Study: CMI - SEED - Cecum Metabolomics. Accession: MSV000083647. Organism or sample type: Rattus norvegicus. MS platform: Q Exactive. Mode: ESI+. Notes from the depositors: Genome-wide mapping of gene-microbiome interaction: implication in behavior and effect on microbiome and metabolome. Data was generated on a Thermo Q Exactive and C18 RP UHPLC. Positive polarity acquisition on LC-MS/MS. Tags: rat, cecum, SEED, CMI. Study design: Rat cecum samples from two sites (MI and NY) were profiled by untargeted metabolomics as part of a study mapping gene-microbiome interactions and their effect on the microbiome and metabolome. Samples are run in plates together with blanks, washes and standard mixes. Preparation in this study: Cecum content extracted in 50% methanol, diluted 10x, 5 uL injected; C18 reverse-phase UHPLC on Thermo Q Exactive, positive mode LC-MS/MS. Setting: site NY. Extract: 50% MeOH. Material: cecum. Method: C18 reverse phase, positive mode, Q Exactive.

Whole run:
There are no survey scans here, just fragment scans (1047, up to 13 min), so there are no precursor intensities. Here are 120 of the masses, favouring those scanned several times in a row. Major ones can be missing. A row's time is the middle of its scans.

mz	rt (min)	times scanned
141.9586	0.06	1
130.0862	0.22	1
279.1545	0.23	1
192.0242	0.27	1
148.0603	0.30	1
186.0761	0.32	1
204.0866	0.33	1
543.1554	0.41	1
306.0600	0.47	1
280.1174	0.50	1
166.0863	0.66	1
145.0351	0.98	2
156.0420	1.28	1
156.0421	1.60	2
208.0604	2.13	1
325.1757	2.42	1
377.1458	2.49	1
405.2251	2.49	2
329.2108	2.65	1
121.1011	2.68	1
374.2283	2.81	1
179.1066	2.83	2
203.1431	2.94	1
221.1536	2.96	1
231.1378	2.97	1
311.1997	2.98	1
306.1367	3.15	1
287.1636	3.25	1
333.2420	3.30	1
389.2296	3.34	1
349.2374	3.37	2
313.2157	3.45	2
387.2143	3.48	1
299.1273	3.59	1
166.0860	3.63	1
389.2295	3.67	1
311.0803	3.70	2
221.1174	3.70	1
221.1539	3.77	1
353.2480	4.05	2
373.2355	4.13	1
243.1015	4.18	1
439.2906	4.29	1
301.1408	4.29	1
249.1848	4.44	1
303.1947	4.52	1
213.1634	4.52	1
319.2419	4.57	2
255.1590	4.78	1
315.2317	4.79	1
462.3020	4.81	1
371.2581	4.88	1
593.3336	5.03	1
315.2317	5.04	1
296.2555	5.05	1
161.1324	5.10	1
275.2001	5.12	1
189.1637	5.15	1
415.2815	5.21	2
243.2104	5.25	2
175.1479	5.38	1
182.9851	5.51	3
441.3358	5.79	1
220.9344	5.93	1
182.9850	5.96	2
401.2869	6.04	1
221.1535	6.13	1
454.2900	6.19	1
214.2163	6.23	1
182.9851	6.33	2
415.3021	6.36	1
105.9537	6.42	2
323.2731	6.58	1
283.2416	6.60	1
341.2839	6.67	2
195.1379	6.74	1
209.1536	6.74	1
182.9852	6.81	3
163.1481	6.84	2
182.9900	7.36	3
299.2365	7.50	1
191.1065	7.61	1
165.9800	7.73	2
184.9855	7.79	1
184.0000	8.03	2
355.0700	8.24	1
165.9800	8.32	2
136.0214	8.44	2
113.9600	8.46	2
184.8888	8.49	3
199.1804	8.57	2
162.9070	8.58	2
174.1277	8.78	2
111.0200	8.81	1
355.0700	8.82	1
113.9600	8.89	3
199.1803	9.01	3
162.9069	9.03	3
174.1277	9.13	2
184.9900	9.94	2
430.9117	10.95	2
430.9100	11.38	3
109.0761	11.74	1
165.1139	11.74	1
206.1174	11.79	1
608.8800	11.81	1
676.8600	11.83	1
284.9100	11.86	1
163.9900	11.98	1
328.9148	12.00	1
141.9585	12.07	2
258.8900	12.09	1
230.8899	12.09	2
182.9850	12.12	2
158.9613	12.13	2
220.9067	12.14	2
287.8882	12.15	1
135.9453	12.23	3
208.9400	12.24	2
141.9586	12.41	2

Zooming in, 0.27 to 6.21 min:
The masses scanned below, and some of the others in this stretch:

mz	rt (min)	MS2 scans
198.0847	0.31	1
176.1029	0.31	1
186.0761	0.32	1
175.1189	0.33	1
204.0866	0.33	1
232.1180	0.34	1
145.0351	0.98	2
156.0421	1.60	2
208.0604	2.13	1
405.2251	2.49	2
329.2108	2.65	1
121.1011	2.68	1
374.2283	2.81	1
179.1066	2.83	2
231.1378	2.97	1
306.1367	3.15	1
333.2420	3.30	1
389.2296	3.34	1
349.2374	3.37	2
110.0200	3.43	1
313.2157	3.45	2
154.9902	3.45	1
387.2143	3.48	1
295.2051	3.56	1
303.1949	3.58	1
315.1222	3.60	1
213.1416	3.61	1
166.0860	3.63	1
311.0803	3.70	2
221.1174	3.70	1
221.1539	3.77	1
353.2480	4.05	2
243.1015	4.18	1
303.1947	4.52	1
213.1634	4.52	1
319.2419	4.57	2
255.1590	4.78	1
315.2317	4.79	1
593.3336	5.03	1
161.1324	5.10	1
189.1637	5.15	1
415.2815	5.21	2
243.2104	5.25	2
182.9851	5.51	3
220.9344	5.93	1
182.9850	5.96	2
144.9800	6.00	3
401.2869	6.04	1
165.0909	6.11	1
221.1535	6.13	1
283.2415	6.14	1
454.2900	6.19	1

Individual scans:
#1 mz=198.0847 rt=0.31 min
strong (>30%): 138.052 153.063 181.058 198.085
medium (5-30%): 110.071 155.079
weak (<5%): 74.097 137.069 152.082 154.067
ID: [M+Na]+, C6H13N3O3, NC(=O)NCCCC(N)C(=O)O, Citrulline [level 2].
Peaks: 198.085 C6H13N3NaO3+ (precursor) | 181.058 C6H10N2NaO3+ (NH3 lost) | 155.079 C5H12N2NaO2+ (HNCO lost) | 153.063 C5H10N2NaO2+ (CH3NO lost) | 138.052 C5H9NNaO2+ (CH4N2O lost) | 137.069 C5H10N2NaO+ (CH3NO2 lost)

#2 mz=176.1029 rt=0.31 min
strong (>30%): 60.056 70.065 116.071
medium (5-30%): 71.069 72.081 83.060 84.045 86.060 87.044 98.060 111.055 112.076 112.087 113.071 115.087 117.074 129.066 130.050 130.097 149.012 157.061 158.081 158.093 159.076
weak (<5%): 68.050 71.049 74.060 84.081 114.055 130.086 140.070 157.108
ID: Appears at about the same time as scan 1, and together they fit one molecule, C6H13N3O3, as [M+Na]+ there and [M+H]+ here. The ion is then C6H14N3O3+.
Peaks: 159.076 C6H11N2O3+ (NH3 lost) | 158.093 C6H12N3O2+ (H2O lost) | 130.097 C5H12N3O+ (CH2O2 lost) | 116.071 C5H10NO2+ (CH4N2O lost) | 115.087 C5H11N2O+ (CH3NO2 lost) | 114.055 C5H8NO2+ (CH6N2O lost) | 113.071 C5H9N2O+ (CH5NO2 lost) | 112.087 C5H10N3+ (CH2O2 + H2O lost) | 98.060 C5H8NO+ (CH6N2O2 lost) | 72.081 C4H10N+ | 71.049 C4H7O+ | 70.065 C4H8N+

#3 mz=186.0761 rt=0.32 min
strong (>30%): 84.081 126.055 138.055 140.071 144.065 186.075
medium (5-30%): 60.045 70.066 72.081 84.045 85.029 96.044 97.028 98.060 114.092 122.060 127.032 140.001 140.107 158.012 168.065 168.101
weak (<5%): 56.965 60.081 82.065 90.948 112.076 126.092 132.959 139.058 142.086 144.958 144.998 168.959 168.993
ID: Composition C8H12NO4+; not identified further.
Peaks: 186.075 C8H12NO4+ (precursor) | 168.065 C8H10NO3+ (H2O lost) | 144.065 C6H10NO3+ (C2H2O lost) | 140.071 C7H10NO2+ (CH2O2 lost) | 138.055 C7H8NO2+ (CH4O2 lost) | 126.055 C6H8NO2+ (C2H4O2 lost) | 122.060 C7H8NO+ (CH2O2 + H2O lost) | 114.092 C6H12NO+ (C2O3 lost) | 112.076 C6H10NO+ (C2H2O3 lost) | 98.060 C5H8NO+ (C3H4O3 lost) | 97.028 C5H5O2+ (C3H7NO2 lost) | 96.044 C5H6NO+ (C3H6O3 lost) | 85.029 C4H5O2+ | 84.081 C5H10N+ | 84.045 C4H6NO+ | 72.081 C4H10N+ | 70.066 C4H8N+ | 60.045 C2H6NO+

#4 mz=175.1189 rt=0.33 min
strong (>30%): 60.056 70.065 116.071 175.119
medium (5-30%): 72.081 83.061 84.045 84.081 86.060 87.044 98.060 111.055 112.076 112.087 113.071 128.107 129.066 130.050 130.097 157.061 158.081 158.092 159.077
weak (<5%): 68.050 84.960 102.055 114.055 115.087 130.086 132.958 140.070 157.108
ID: Level 3: C6H14N4O2 | [M+H]+ | Arginine or isomer | N=C(N)NCCCC(N)C(=O)O.
Peaks: 175.119 C6H15N4O2+ (precursor) | 158.092 C6H12N3O2+ (NH3 lost) | 157.108 C6H13N4O+ (H2O lost) | 130.097 C5H12N3O+ (CH3NO lost) | 116.071 C5H10NO2+ (CH5N3 lost) | 115.087 C5H11N2O+ (CH4N2O lost) | 113.071 C5H9N2O+ (CH6N2O lost) | 112.087 C5H10N3+ (CH5NO2 lost) | 98.060 C5H8NO+ (CH7N3O lost) | 72.081 C4H10N+ | 70.065 C4H8N+

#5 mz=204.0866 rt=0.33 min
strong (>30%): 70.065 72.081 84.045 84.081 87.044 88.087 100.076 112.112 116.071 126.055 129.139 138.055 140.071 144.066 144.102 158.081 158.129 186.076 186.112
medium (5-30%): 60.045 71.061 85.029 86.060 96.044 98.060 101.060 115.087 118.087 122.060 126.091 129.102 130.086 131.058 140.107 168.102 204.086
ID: Composition C8H14NO5+; not identified further.
Peaks: 204.086 C8H14NO5+ (precursor) | 186.076 C8H12NO4+ (H2O lost) | 158.081 C7H12NO3+ (CH2O2 lost) | 144.066 C6H10NO3+ (C2H4O2 lost) | 140.071 C7H10NO2+ (CH2O2 + H2O lost) | 138.055 C7H8NO2+ | 130.086 C6H12NO2+ (C2H2O3 lost) | 126.091 C7H12NO+ (CH2O4 lost) | 126.055 C6H8NO2+ (C2H6O3 lost) | 122.060 C7H8NO+ | 118.087 C5H12NO2+ (C3H2O3 lost) | 116.071 C5H10NO2+ (C3H4O3 lost) | 101.060 C5H9O2+ | 100.076 C5H10NO+ | 98.060 C5H8NO+ | 96.044 C5H6NO+ | 87.044 C4H7O2+ | 86.060 C4H8NO+ | 85.029 C4H5O2+ | 84.081 C5H10N+ | 84.045 C4H6NO+ | 72.081 C4H10N+ | 70.065 C4H8N+ | 60.045 C2H6NO+

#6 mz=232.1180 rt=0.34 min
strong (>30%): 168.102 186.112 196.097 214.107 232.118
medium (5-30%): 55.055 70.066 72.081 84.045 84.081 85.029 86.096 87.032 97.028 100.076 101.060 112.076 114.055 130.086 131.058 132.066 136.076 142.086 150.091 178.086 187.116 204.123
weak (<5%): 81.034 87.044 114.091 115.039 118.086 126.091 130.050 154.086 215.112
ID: Composition C10H18NO5+; not identified further.
Peaks: 232.118 C10H18NO5+ (precursor) | 214.107 C10H16NO4+ (H2O lost) | 204.123 C9H18NO4+ (CO lost) | 196.097 C10H14NO3+ (2 H2O lost) | 186.112 C9H16NO3+ (CH2O2 lost) | 178.086 C10H12NO2+ (3 H2O lost) | 168.102 C9H14NO2+ (CH2O2 + H2O lost) | 154.086 C8H12NO2+ (C2H6O3 lost) | 150.091 C9H12NO+ | 142.086 C7H12NO2+ (C3H6O3 lost) | 136.076 C8H10NO+ | 132.066 C5H10NO3+ | 130.086 C6H12NO2+ | 130.050 C5H8NO3+ | 126.091 C7H12NO+ | 118.086 C5H12NO2+ | 115.039 C5H7O3+ | 114.091 C6H12NO+ | 114.055 C5H8NO2+ | 112.076 C6H10NO+ | 101.060 C5H9O2+ | 100.076 C5H10NO+ | 97.028 C5H5O2+ | 87.044 C4H7O2+ | 86.096 C5H12N+ | 85.029 C4H5O2+ | 84.081 C5H10N+ | 84.045 C4H6NO+ | 81.034 C5H5O+ | 72.081 C4H10N+ | 70.066 C4H8N+ | 55.055 C4H7+

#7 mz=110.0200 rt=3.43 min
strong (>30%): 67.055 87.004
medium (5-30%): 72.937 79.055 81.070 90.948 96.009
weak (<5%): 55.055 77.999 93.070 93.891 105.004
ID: Reads as inorganic or metal-containing ion. This scan alone may not settle the call.

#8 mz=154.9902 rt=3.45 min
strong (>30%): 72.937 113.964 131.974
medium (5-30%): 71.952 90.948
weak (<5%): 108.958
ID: Reads as inorganic or metal-containing ion.

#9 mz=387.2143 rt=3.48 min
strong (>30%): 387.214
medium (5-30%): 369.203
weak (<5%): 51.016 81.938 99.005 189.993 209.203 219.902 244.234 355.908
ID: Ion formula probably C21H32NaO5+.
Peaks: 387.214 C21H32NaO5+ (precursor) | 369.203 C21H30NaO4+ (H2O lost) | 99.005 C2H4NaO3+

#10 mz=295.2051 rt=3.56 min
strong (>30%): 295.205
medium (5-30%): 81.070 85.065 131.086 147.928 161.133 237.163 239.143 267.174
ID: Ion formula probably C21H27O+.
Chance of each structure for C21H26O [M+H]+: CCC1(c2ccc3c(c2)CCCO3)CC(C)=CC=C1C1CC1 (0.11) | something else (0.89)
Peaks: 295.205 C21H27O+ (precursor) | 267.174 C19H23O+ (C2H4 lost) | 239.143 C17H19O+ (C4H8 lost) | 237.163 C18H21+ (C3H6O lost) | 161.133 C12H17+ | 131.086 C10H11+ | 85.065 C5H9O+ | 81.070 C6H9+

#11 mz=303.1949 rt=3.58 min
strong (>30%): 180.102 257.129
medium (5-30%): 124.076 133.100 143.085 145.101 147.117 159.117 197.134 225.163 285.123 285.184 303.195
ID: Composition C19H27O3+; not identified further. This scan alone may not settle the call. Some main peaks are unassigned, so the spectrum may be mixed.

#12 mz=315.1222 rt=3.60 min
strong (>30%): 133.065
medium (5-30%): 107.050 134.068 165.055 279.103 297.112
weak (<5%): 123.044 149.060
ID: Likely formula C18H18O5 ([M+H]+, ion C18H19O5+). Likely class: Furanoid lignans.
Chance of each structure for C18H18O5 [M+H]+: 5-Hydroxyenterolactone, O=C1OCC(Cc2cccc(O)c2)C1Cc1cc(O)cc(O)c1 (0.26) | 4'-Hydroxyenterolactone, O=C1OCC(Cc2ccc(O)c(O)c2)C1Cc1cccc(O)c1 (0.10) | 4-Hydroxyenterolactone, O=C1OCC(Cc2cccc(O)c2)C1Cc1ccc(O)c(O)c1 (0.08) | 6'-Hydroxyenterolactone, O=C1OCC(Cc2cc(O)ccc2O)C1Cc1cccc(O)c1 (0.04) | 6-Hydroxyenterolactone, O=C1OCC(Cc2cccc(O)c2)C1Cc1cc(O)ccc1O (0.04) | something else (0.48)
Peaks: 297.112 C18H17O4+ (H2O lost) | 165.055 C9H9O3+ | 133.065 C9H9O+ | 123.044 C7H7O2+ | 107.050 C7H7O+

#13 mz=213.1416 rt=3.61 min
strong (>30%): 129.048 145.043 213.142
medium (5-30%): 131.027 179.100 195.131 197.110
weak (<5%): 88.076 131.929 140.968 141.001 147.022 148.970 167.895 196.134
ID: Precursor loses H2O to 195.131.

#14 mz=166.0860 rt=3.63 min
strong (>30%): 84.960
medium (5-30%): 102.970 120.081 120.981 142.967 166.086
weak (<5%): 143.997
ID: Composition C9H12NO2+; not identified further. Some main peaks are unassigned, so the spectrum may be mixed.

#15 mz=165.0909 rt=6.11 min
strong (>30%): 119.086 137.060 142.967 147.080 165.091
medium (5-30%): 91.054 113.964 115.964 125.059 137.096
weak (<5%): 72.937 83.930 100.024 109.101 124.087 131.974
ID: Likely formula C10H12O2 ([M+H]+, ion C10H13O2+).
Chance of each structure for C10H12O2 [M+H]+: Thymoquinone, CC1=CC(=O)C(C(C)C)=CC1=O (0.26) | 3-methyl-6-propan-2-ylcyclohexa-3,5-diene-1,2-dione, CC1=CC=C(C(C)C)C(=O)C1=O (0.09) | 2-methyl-6-propan-2-ylcyclohexa-2,5-diene-1,4-dione, CC1=CC(=O)C=C(C(C)C)C1=O (0.07) | 2-ethylidene-4-propan-2-ylcyclopent-4-ene-1,3-dione, CC=C1C(=O)C=C(C(C)C)C1=O (0.05) | 2,6-dimethyl-2,3-dihydro-1-benzofuran-4-ol, Cc1cc(O)c2c(c1)OC(C)C2 (0.04) | something else (0.49)
Peaks: 165.091 C10H13O2+ (precursor) | 147.080 C10H11O+ (H2O lost) | 137.096 C9H13O+ (CO lost) | 137.060 C8H9O2+ (C2H4 lost) | 125.059 C7H9O2+ (C3H4 lost) | 119.086 C9H11+ (CH2O2 lost) | 91.054 C7H7+ (C3H6O2 lost)

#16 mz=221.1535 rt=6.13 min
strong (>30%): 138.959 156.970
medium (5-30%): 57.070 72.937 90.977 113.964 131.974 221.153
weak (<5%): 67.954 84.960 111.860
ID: Ion formula probably C14H21O2+. The call may need more than this one scan. Some main peaks are unassigned, so the spectrum may be mixed.

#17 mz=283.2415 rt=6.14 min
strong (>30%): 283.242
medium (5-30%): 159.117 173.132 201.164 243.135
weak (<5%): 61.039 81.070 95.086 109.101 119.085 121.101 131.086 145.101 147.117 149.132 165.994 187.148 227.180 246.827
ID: Ion formula probably C21H31+. This scan alone may not settle the call.
Peaks: 283.242 C21H31+ (precursor) | 227.180 C17H23+ (C4H8 lost) | 201.164 C15H21+ (C6H10 lost) | 187.148 C14H19+ (C7H12 lost) | 173.132 C13H17+ | 159.117 C12H15+ | 149.132 C11H17+ | 147.117 C11H15+ | 145.101 C11H13+ | 131.086 C10H11+ | 121.101 C9H13+ | 119.085 C9H11+ | 109.101 C8H13+ | 95.086 C7H11+ | 81.070 C6H9+

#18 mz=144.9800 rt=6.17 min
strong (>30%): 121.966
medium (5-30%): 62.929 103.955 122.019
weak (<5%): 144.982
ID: Reads as inorganic or metal-containing ion.

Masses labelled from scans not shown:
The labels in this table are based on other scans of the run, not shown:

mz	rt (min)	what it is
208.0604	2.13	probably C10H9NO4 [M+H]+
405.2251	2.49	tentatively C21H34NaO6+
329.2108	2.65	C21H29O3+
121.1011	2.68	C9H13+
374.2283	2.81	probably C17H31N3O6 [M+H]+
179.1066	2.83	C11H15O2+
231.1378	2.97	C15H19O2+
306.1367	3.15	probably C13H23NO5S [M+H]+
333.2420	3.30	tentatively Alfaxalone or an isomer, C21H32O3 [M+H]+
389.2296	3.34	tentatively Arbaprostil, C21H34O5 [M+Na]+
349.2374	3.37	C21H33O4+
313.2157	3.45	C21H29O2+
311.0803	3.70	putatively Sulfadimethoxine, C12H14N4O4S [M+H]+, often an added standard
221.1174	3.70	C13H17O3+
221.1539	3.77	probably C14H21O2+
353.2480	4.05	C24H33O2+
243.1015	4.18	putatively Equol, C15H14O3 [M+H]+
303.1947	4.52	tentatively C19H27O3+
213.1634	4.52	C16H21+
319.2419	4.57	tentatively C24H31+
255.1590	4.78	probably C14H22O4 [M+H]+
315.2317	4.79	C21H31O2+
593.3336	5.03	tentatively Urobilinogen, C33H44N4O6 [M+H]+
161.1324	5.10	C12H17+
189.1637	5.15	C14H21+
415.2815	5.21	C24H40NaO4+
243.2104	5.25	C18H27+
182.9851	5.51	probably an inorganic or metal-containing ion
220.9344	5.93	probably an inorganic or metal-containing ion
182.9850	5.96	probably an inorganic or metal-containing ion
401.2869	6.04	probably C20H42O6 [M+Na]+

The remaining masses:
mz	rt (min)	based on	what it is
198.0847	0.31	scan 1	putatively Citrulline, C6H13N3O3 [M+Na]+
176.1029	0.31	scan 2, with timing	probably [M+H]+ of the molecule that gives 198.0847 (putatively Citrulline)
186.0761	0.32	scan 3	C8H12NO4+
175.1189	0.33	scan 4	tentatively Arginine or an isomer, C6H14N4O2 [M+H]+
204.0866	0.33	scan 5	C8H14NO5+
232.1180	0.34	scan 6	C10H18NO5+
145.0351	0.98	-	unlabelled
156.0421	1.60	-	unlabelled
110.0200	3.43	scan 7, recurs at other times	probably an inorganic or metal-containing ion (perhaps background, or a peak's tail)
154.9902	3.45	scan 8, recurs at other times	probably an inorganic or metal-containing ion (perhaps background, or a peak's tail)
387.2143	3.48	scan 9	tentatively C21H32NaO5+
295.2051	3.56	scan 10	tentatively C21H27O+
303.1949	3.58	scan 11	probably C19H27O3+ (the spectrum may be mixed)
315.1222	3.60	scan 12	probably C18H18O5 [M+H]+
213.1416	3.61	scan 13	unlabelled
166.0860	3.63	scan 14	probably C9H12NO2+ (the spectrum may be mixed)
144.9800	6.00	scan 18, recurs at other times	probably an inorganic or metal-containing ion (perhaps background, or a peak's tail)
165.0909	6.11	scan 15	probably C10H12O2 [M+H]+
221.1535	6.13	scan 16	tentatively C14H21O2+ (the spectrum may be mixed)
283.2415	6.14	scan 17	tentatively C21H31+
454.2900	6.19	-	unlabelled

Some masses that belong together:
- At 0.31 min, 2 masses probably come from one molecule, putatively Citrulline (C6H13N3O3): 198.0847 [M+Na]+ and 176.1029 [M+H]+.